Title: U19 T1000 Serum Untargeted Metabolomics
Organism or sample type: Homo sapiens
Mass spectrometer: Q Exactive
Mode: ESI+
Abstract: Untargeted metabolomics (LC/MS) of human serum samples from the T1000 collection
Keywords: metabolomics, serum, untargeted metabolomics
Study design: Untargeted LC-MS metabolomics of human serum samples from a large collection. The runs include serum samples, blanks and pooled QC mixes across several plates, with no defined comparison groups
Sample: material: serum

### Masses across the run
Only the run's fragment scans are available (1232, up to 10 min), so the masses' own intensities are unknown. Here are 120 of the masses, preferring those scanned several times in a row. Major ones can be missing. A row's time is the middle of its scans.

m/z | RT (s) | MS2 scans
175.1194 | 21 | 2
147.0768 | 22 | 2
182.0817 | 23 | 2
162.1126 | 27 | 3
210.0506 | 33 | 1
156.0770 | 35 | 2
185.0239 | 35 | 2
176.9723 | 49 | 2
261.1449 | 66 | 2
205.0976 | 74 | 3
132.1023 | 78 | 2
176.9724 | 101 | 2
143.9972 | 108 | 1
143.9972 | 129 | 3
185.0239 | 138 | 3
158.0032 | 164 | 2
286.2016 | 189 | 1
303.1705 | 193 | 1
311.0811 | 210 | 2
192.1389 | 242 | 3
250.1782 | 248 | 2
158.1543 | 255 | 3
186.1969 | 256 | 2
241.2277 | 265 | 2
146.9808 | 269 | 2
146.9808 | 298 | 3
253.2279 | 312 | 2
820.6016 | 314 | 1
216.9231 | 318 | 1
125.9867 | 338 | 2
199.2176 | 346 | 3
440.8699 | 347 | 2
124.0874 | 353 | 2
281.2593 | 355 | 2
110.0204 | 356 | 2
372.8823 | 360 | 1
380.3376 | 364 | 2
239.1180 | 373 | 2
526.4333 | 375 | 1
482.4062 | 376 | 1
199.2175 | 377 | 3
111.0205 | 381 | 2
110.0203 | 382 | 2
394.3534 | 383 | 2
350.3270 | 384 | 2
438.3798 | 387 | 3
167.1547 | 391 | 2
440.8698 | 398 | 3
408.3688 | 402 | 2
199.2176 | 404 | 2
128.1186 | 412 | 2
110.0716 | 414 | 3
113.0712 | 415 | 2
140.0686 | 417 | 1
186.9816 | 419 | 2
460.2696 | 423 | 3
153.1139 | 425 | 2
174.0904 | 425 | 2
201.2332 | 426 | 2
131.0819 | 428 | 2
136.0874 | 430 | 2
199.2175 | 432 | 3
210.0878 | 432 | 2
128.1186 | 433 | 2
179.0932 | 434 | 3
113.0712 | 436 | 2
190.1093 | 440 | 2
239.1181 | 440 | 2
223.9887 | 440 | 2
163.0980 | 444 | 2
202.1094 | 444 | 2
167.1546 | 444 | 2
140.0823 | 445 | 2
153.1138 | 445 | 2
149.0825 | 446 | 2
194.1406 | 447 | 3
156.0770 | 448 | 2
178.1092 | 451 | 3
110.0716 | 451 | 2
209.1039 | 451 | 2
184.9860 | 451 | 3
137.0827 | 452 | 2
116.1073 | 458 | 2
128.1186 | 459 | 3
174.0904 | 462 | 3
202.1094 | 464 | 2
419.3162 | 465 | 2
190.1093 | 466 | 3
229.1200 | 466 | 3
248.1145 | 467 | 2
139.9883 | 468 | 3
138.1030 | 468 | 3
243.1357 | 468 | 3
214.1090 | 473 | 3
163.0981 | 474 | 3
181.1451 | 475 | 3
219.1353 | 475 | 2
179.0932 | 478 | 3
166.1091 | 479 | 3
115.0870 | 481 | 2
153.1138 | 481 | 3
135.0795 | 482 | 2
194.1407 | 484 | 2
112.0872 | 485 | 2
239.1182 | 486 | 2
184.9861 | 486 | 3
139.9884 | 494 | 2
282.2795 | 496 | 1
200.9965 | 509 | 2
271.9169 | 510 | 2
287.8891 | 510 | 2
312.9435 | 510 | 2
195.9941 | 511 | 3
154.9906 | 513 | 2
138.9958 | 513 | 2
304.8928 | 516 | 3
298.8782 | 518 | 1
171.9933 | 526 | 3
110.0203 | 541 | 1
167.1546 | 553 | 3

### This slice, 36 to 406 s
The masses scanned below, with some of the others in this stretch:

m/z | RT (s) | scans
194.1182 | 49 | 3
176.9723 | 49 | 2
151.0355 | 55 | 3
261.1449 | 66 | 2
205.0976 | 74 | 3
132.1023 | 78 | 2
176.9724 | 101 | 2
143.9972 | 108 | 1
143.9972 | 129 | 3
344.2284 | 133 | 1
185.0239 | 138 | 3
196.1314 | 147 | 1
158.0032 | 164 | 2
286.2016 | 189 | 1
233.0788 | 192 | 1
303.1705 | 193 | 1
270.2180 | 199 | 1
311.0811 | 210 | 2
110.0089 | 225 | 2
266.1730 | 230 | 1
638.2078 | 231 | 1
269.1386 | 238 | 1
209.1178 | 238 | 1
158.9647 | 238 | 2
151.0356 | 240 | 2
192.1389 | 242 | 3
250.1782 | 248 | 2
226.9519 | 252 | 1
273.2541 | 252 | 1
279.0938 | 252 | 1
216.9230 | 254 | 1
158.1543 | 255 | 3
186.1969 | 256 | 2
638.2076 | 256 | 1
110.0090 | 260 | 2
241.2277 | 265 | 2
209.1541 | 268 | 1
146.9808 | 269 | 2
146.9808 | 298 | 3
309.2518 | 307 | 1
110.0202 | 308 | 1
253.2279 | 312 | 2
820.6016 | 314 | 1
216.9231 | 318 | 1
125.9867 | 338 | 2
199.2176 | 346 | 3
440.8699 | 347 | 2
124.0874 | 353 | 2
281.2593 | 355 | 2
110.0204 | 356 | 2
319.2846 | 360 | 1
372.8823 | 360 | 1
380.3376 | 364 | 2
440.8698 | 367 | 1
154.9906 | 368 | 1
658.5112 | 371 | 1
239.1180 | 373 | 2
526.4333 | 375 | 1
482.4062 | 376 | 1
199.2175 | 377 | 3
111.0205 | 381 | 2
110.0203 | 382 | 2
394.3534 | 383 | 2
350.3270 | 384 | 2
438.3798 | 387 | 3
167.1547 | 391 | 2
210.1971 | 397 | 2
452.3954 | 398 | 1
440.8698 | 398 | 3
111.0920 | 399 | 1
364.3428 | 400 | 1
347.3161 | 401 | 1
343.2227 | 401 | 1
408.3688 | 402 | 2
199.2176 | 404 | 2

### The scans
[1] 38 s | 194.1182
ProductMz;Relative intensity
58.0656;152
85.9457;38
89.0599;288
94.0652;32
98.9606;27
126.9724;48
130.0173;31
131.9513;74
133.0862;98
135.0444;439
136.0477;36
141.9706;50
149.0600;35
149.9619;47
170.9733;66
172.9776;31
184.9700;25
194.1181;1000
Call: Tentative composition C11H16NO2+.
Peaks: 58.0656 = C3H8N+; 94.0652 = C6H8N+; 135.0444 = C8H7O2+ loss of C3H9N; 149.0600 = C9H9O2+ loss of C2H7N; 194.1181 = C11H16NO2+ (precursor)
Candidates for C11H16NO2 [M]+, with the chance of each: 0.40 (3-carboxyphenyl)methyl-trimethylazanium, C[N+](C)(C)Cc1cccc(C(=O)O)c1; 0.05 (4-carboxyphenyl)methyl-trimethylazanium, C[N+](C)(C)Cc1ccc(C(=O)O)cc1; 0.55 other

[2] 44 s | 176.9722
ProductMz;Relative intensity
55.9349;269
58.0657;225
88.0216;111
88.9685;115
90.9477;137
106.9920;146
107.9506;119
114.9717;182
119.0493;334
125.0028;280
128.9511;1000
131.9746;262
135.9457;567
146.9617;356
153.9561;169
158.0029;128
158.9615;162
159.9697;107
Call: Likely inorganic or metal-containing ion.

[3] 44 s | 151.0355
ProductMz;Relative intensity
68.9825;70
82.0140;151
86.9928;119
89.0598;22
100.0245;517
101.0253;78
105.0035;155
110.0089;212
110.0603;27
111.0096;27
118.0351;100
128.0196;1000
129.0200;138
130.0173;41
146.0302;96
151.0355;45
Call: Probably not a sample metabolite as such: magnesium adduct ion, MgC5H7N2O2+.

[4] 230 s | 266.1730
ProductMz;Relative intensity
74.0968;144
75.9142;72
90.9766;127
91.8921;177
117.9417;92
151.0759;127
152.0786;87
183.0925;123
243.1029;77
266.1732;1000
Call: Composition C13H25NNaO3+; not identified further. Another ion of the same compound would help confirm this.

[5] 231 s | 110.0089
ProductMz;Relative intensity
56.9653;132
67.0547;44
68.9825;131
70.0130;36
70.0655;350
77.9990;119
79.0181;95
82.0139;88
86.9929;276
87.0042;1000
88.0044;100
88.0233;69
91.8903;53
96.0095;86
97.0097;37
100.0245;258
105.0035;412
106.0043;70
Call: Probably not a sample metabolite as such: magnesium adduct ion, MgC3H4NO2+.

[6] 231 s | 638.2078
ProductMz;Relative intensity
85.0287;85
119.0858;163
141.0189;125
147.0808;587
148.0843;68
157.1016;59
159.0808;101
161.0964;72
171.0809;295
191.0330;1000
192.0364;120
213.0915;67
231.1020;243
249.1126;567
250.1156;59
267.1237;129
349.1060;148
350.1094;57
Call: C30H37FNO11S+; most likely C30H33FO11S as [M+NH4]+. No structure assigned.
Peaks: 85.0287 = C4H5O2+; 119.0858 = C9H11+; 147.0808 = C10H11O+; 157.1016 = C12H13+; 159.0808 = C11H11O+; 161.0964 = C11H13O+; 171.0809 = C12H11O+; 191.0330 = C11H8FS+; 213.0915 = C14H13O2+; 231.1020 = C14H15O3+; 249.1126 = C14H17O4+
Candidates for C30H33FO11S [M+NH4]+, with the chance of each: 0.09 Cc1ccc(C2OC(CO)C(O)C(O)C2OC2OC(C(=O)O)C(O)C(O)C2O)cc1Cc1ccc(-c2ccc(F)cc2)s1; 0.06 Cc1ccc(C2OC(COC3OC(C(=O)O)C(O)C(O)C3O)C(O)C(O)C2O)cc1Cc1ccc(-c2ccc(F)cc2)s1 (in silico); 0.05 Cc1ccc(C2OC(CO)C(O)C(OC3OC(C(=O)O)C(O)C(O)C3O)C2O)cc1Cc1ccc(-c2ccc(F)cc2)s1; 0.80 other

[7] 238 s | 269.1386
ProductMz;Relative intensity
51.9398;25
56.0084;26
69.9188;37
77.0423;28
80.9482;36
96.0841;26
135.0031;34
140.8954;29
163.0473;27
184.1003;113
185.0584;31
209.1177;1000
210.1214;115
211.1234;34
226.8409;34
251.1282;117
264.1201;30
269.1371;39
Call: C14H21O5+; most likely C14H20O5 as [M+H]+. No structure assigned.
Peaks: 209.1177 = C12H17O3+ loss of C2H4O2; 251.1282 = C14H19O4+ loss of H2O; 269.1371 = C14H21O5+ (precursor)
Candidates for C14H20O5 [M+H]+, with the chance of each: 0.51 CCCCCc1oc(CCC(=O)O)c(C(=O)O)c1C; 0.49 other

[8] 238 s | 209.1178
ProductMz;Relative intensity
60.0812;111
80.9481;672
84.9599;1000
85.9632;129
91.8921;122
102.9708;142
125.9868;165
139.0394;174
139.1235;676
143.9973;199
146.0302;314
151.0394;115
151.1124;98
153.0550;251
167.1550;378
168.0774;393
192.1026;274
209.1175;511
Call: Tentative composition C12H17O3+. This scan alone may not settle the call. Much of the strong signal is not assigned to this ion.

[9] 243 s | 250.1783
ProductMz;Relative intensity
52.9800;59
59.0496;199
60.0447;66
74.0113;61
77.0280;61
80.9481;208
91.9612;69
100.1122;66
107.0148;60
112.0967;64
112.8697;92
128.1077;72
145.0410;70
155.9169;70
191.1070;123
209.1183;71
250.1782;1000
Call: Composition C13H25NNaO2+; not identified further. Another ion of the same compound would help confirm this.

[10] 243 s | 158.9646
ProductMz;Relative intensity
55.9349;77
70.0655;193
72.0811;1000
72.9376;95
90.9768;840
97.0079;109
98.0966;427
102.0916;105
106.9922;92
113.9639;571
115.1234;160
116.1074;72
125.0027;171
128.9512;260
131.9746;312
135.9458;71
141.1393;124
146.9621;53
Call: Likely salt cluster ion. This scan alone may not settle the call.

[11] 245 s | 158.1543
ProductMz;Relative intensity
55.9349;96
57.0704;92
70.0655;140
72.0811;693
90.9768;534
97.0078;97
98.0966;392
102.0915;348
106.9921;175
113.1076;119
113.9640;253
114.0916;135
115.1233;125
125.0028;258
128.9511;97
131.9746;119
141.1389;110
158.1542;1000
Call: C9H20NO+; most likely C9H19NO as [M+H]+. No structure assigned.

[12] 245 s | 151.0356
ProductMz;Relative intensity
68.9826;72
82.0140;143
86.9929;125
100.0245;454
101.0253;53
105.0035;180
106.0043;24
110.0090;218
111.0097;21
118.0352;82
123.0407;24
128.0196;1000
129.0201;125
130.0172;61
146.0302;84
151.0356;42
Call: Probably not a sample metabolite as such: magnesium adduct ion, MgC5H7N2O2+.

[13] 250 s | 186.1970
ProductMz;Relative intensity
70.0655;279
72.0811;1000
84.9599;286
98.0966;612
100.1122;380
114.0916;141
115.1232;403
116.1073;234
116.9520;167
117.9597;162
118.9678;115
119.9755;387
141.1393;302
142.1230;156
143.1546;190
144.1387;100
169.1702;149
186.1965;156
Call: C10H24N3+; most likely C10H23N3 as [M+H]+. No structure assigned.
Peaks: 70.0655 = C4H8N+; 72.0811 = C4H10N+; 98.0966 = C6H12N+ loss of C4H12N2; 100.1122 = C6H14N+ loss of C4H10N2; 115.1232 = C6H15N2+ loss of C4H9N; 141.1393 = C8H17N2+ loss of C2H7N; 143.1546 = C8H19N2+ loss of C2H5N; 169.1702 = C10H21N2+ loss of NH3; 186.1965 = C10H24N3+ (precursor)

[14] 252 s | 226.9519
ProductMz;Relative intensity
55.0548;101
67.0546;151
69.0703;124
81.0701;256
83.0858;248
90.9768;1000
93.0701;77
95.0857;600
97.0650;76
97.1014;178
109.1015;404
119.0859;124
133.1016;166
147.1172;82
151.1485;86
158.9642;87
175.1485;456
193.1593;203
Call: Likely salt cluster ion.

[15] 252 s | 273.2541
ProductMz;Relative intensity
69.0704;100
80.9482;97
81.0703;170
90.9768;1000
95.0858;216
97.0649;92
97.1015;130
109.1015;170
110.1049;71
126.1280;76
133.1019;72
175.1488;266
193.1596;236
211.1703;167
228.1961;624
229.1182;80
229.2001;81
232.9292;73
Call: Neutral losses: C2H7N to 228.1961. Small ions: 126.1280 C8H16N+, 109.1015 C8H13+, 97.1015 C7H13+, 95.0858 C7H11+, 81.0703 C6H9+, 69.0704 C5H9+.

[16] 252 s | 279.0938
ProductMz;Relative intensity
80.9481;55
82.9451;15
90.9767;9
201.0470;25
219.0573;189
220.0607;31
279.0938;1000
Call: Tentative composition C18H16OP+.

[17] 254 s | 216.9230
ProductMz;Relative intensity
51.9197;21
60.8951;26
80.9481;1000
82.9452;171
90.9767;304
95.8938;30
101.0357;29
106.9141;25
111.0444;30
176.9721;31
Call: Probably not a sample metabolite as such: salt cluster ion, C2O2ClF3Na3+.

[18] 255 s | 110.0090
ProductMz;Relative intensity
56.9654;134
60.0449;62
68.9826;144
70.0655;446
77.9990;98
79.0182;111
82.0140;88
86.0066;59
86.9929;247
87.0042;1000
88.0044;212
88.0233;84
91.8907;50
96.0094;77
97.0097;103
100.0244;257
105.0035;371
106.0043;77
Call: Probably not a sample metabolite as such: magnesium adduct ion, MgC3H4NO2+.

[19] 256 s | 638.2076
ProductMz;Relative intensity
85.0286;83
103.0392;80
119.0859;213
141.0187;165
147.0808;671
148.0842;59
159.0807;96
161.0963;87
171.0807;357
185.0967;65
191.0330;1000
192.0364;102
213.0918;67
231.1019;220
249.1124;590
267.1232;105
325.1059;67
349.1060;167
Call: C30H37FNO11S+; most likely C30H33FO11S as [M+NH4]+. No structure assigned.
Peaks: 85.0286 = C4H5O2+; 103.0392 = C4H7O3+; 119.0859 = C9H11+; 141.0187 = C6H5O4+; 147.0808 = C10H11O+; 159.0807 = C11H11O+; 161.0963 = C11H13O+; 171.0807 = C12H11O+; 191.0330 = C11H8FS+; 231.1019 = C14H15O3+; 249.1124 = C14H17O4+; 267.1232 = C14H19O5+
Candidates for C30H33FO11S [M+NH4]+, with the chance of each: 0.09 Cc1ccc(C2OC(CO)C(O)C(O)C2OC2OC(C(=O)O)C(O)C(O)C2O)cc1Cc1ccc(-c2ccc(F)cc2)s1; 0.06 Cc1ccc(C2OC(COC3OC(C(=O)O)C(O)C(O)C3O)C(O)C(O)C2O)cc1Cc1ccc(-c2ccc(F)cc2)s1 (in silico); 0.05 Cc1ccc(C2OC(CO)C(O)C(OC3OC(C(=O)O)C(O)C(O)C3O)C2O)cc1Cc1ccc(-c2ccc(F)cc2)s1; 0.80 other

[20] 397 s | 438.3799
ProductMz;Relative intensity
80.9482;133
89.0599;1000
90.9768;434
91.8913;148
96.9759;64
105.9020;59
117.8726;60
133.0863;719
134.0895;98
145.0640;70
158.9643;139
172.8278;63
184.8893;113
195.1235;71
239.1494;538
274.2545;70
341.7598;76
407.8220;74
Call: C23H52NO6+; most likely C23H48O6 as [M+NH4]+. No structure assigned. Class: Organooxygen compounds. This scan alone may not settle the call.
Peaks: 195.1235 = C8H19O5+; 239.1494 = C10H23O6+
Candidates for C23H48O6 [M+NH4]+, with the chance of each: 0.19 2-[2-[2-[2-(2-tridecoxyethoxy)ethoxy]ethoxy]ethoxy]ethanol, CCCCCCCCCCCCCOCCOCCOCCOCCOCCO; 0.05 CCCCCCCCCCCC(C)OCCOCCOCCOCCOCCO (in silico); 0.76 other

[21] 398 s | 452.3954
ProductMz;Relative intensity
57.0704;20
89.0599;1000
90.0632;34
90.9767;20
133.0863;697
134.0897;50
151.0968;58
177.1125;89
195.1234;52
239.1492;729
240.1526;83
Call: Likely CCCCCCCCCCCCCCOCCOCCOCCOCCOCCO or a close isomer (C24H50O6, [M+NH4]+).
Peaks: 151.0968 = C6H15O4+; 195.1234 = C8H19O5+; 239.1492 = C10H23O6+

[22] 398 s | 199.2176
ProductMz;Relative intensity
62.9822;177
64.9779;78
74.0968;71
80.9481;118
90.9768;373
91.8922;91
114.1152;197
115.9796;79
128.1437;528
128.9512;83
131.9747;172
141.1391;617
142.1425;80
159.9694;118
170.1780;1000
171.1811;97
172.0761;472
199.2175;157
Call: Small ions: 141.1391 C8H17N2+, 128.1437 C8H18N+, 74.0968 C4H12N+. Ranked ion formulas (unconfirmed): C12H27N2+ 0.14.

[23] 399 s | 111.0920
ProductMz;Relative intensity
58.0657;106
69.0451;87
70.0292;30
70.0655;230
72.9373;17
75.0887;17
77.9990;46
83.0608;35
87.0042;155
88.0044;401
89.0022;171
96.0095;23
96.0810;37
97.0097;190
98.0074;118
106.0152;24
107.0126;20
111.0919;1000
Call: Composition C6H11N2+; not identified further. This scan alone may not settle the call.

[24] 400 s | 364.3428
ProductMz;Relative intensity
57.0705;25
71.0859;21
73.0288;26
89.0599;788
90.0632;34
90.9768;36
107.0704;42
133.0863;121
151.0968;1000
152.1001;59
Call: [M+NH4]+ of C20H42O4; a weak lead is 2-[2-(2-tetradecoxyethoxy)ethoxy]ethanol, CCCCCCCCCCCCCCOCCOCCOCCO or something close to it.
Peaks: 107.0704 = C4H11O3+; 151.0968 = C6H15O4+

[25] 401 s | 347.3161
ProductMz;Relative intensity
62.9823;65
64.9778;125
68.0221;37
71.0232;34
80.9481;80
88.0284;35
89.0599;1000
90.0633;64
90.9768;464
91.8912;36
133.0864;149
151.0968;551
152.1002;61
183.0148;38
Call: Elutes with scan 24, and the two masses fit one molecule, C20H42O4, as [M+NH4]+ there and [M+H]+ here. Likely 2-[2-(2-tetradecoxyethoxy)ethoxy]ethanol, CCCCCCCCCCCCCCOCCOCCOCCO or a close isomer (C20H42O4, [M+H]+).
Peaks: 151.0968 = C6H15O4+

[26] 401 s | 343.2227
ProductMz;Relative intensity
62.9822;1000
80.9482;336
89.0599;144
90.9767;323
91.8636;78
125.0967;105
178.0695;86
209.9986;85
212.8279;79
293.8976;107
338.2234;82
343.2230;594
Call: Small ions: 125.0967 C8H13O+, 89.0599 C4H9O2+.

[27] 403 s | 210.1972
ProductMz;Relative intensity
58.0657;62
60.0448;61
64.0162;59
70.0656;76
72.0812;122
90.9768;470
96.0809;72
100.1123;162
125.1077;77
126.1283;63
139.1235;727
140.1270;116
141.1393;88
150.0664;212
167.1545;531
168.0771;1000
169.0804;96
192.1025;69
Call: Tentative composition C12H24N3+.

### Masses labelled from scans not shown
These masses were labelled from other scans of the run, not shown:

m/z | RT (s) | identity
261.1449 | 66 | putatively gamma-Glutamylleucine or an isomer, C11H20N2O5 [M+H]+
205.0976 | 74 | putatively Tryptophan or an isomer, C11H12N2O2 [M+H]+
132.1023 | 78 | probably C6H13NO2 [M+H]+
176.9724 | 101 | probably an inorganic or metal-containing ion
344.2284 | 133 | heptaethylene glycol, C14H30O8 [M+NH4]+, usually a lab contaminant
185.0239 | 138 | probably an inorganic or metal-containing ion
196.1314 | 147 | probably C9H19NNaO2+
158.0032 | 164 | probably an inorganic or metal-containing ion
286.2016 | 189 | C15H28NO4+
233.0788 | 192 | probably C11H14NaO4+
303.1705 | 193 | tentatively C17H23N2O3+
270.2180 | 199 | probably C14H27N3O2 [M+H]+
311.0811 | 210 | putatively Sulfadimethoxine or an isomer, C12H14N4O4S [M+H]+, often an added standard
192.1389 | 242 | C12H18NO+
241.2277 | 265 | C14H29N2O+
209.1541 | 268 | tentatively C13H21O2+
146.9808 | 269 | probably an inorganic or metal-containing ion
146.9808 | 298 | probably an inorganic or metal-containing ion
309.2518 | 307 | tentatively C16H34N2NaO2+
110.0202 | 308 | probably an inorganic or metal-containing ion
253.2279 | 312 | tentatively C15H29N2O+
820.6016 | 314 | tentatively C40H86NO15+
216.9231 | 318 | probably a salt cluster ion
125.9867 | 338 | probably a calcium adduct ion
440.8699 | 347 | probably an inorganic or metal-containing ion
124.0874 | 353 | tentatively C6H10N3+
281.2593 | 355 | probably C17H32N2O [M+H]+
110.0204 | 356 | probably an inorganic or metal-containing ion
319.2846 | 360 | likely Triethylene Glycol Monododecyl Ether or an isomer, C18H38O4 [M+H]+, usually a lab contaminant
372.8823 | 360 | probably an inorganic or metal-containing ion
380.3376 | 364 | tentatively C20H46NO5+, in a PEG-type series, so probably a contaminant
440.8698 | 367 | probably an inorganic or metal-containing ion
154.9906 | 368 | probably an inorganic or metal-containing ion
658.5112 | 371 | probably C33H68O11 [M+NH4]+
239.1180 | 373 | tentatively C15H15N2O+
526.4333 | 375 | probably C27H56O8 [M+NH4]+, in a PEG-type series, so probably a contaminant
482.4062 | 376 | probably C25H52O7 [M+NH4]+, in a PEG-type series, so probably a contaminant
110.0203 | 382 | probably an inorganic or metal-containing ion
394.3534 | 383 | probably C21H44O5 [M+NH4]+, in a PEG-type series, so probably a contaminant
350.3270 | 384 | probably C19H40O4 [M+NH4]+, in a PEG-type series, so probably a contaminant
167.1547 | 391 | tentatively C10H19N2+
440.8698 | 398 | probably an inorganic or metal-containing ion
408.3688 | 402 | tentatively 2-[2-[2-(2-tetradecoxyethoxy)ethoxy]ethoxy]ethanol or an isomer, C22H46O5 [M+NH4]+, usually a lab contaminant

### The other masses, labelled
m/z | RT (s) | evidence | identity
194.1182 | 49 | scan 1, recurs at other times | tentatively C11H16NO2+ (perhaps background, or a peak's tail)
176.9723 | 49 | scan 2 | probably an inorganic or metal-containing ion
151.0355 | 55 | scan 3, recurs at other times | probably a magnesium adduct ion (perhaps background, or a peak's tail)
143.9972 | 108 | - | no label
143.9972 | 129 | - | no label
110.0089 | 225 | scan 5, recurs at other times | probably a magnesium adduct ion (perhaps background, or a peak's tail)
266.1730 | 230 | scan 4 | probably C13H25NNaO3+
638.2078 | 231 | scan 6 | probably C30H33FO11S [M+NH4]+
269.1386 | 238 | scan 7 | probably C14H20O5 [M+H]+
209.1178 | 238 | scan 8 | tentatively C12H17O3+ (the spectrum may be mixed)
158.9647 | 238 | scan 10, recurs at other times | probably a salt cluster ion (perhaps background, or a peak's tail)
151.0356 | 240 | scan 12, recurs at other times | probably a magnesium adduct ion (perhaps background, or a peak's tail)
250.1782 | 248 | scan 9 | probably C13H25NNaO2+
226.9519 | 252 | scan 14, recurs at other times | probably a salt cluster ion (perhaps background, or a peak's tail)
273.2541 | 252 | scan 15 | no label
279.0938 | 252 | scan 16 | tentatively C18H16OP+
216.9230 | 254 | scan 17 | probably a salt cluster ion
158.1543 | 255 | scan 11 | probably C9H19NO [M+H]+
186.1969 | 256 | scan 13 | probably C10H23N3 [M+H]+
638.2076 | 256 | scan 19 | probably C30H33FO11S [M+NH4]+
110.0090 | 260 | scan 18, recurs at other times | probably a magnesium adduct ion (perhaps background, or a peak's tail)
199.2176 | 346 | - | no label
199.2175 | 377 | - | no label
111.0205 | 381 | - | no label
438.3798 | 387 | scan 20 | probably C23H48O6 [M+NH4]+, in a PEG-type series, so probably a contaminant
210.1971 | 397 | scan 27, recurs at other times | tentatively C12H24N3+ (perhaps background, or a peak's tail)
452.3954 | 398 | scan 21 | likely CCCCCCCCCCCCCCOCCOCCOCCOCCOCCO or an isomer, C24H50O6 [M+NH4]+, usually a lab contaminant
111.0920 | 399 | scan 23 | probably C6H11N2+
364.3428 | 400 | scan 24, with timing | probably [M+NH4]+ of the molecule that gives 347.3161 (likely 2-[2-(2-tetradecoxyethoxy)ethoxy]ethanol or an isomer), usually a lab contaminant
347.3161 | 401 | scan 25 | likely 2-[2-(2-tetradecoxyethoxy)ethoxy]ethanol or an isomer, C20H42O4 [M+H]+, usually a lab contaminant
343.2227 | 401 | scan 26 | no label
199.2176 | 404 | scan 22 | no label

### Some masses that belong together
- At 401 s, 2 masses probably come from one molecule, likely 2-[2-(2-tetradecoxyethoxy)ethoxy]ethanol or an isomer (C20H42O4), usually a lab contaminant: 347.3161 [M+H]+ and 364.3428 [M+NH4]+.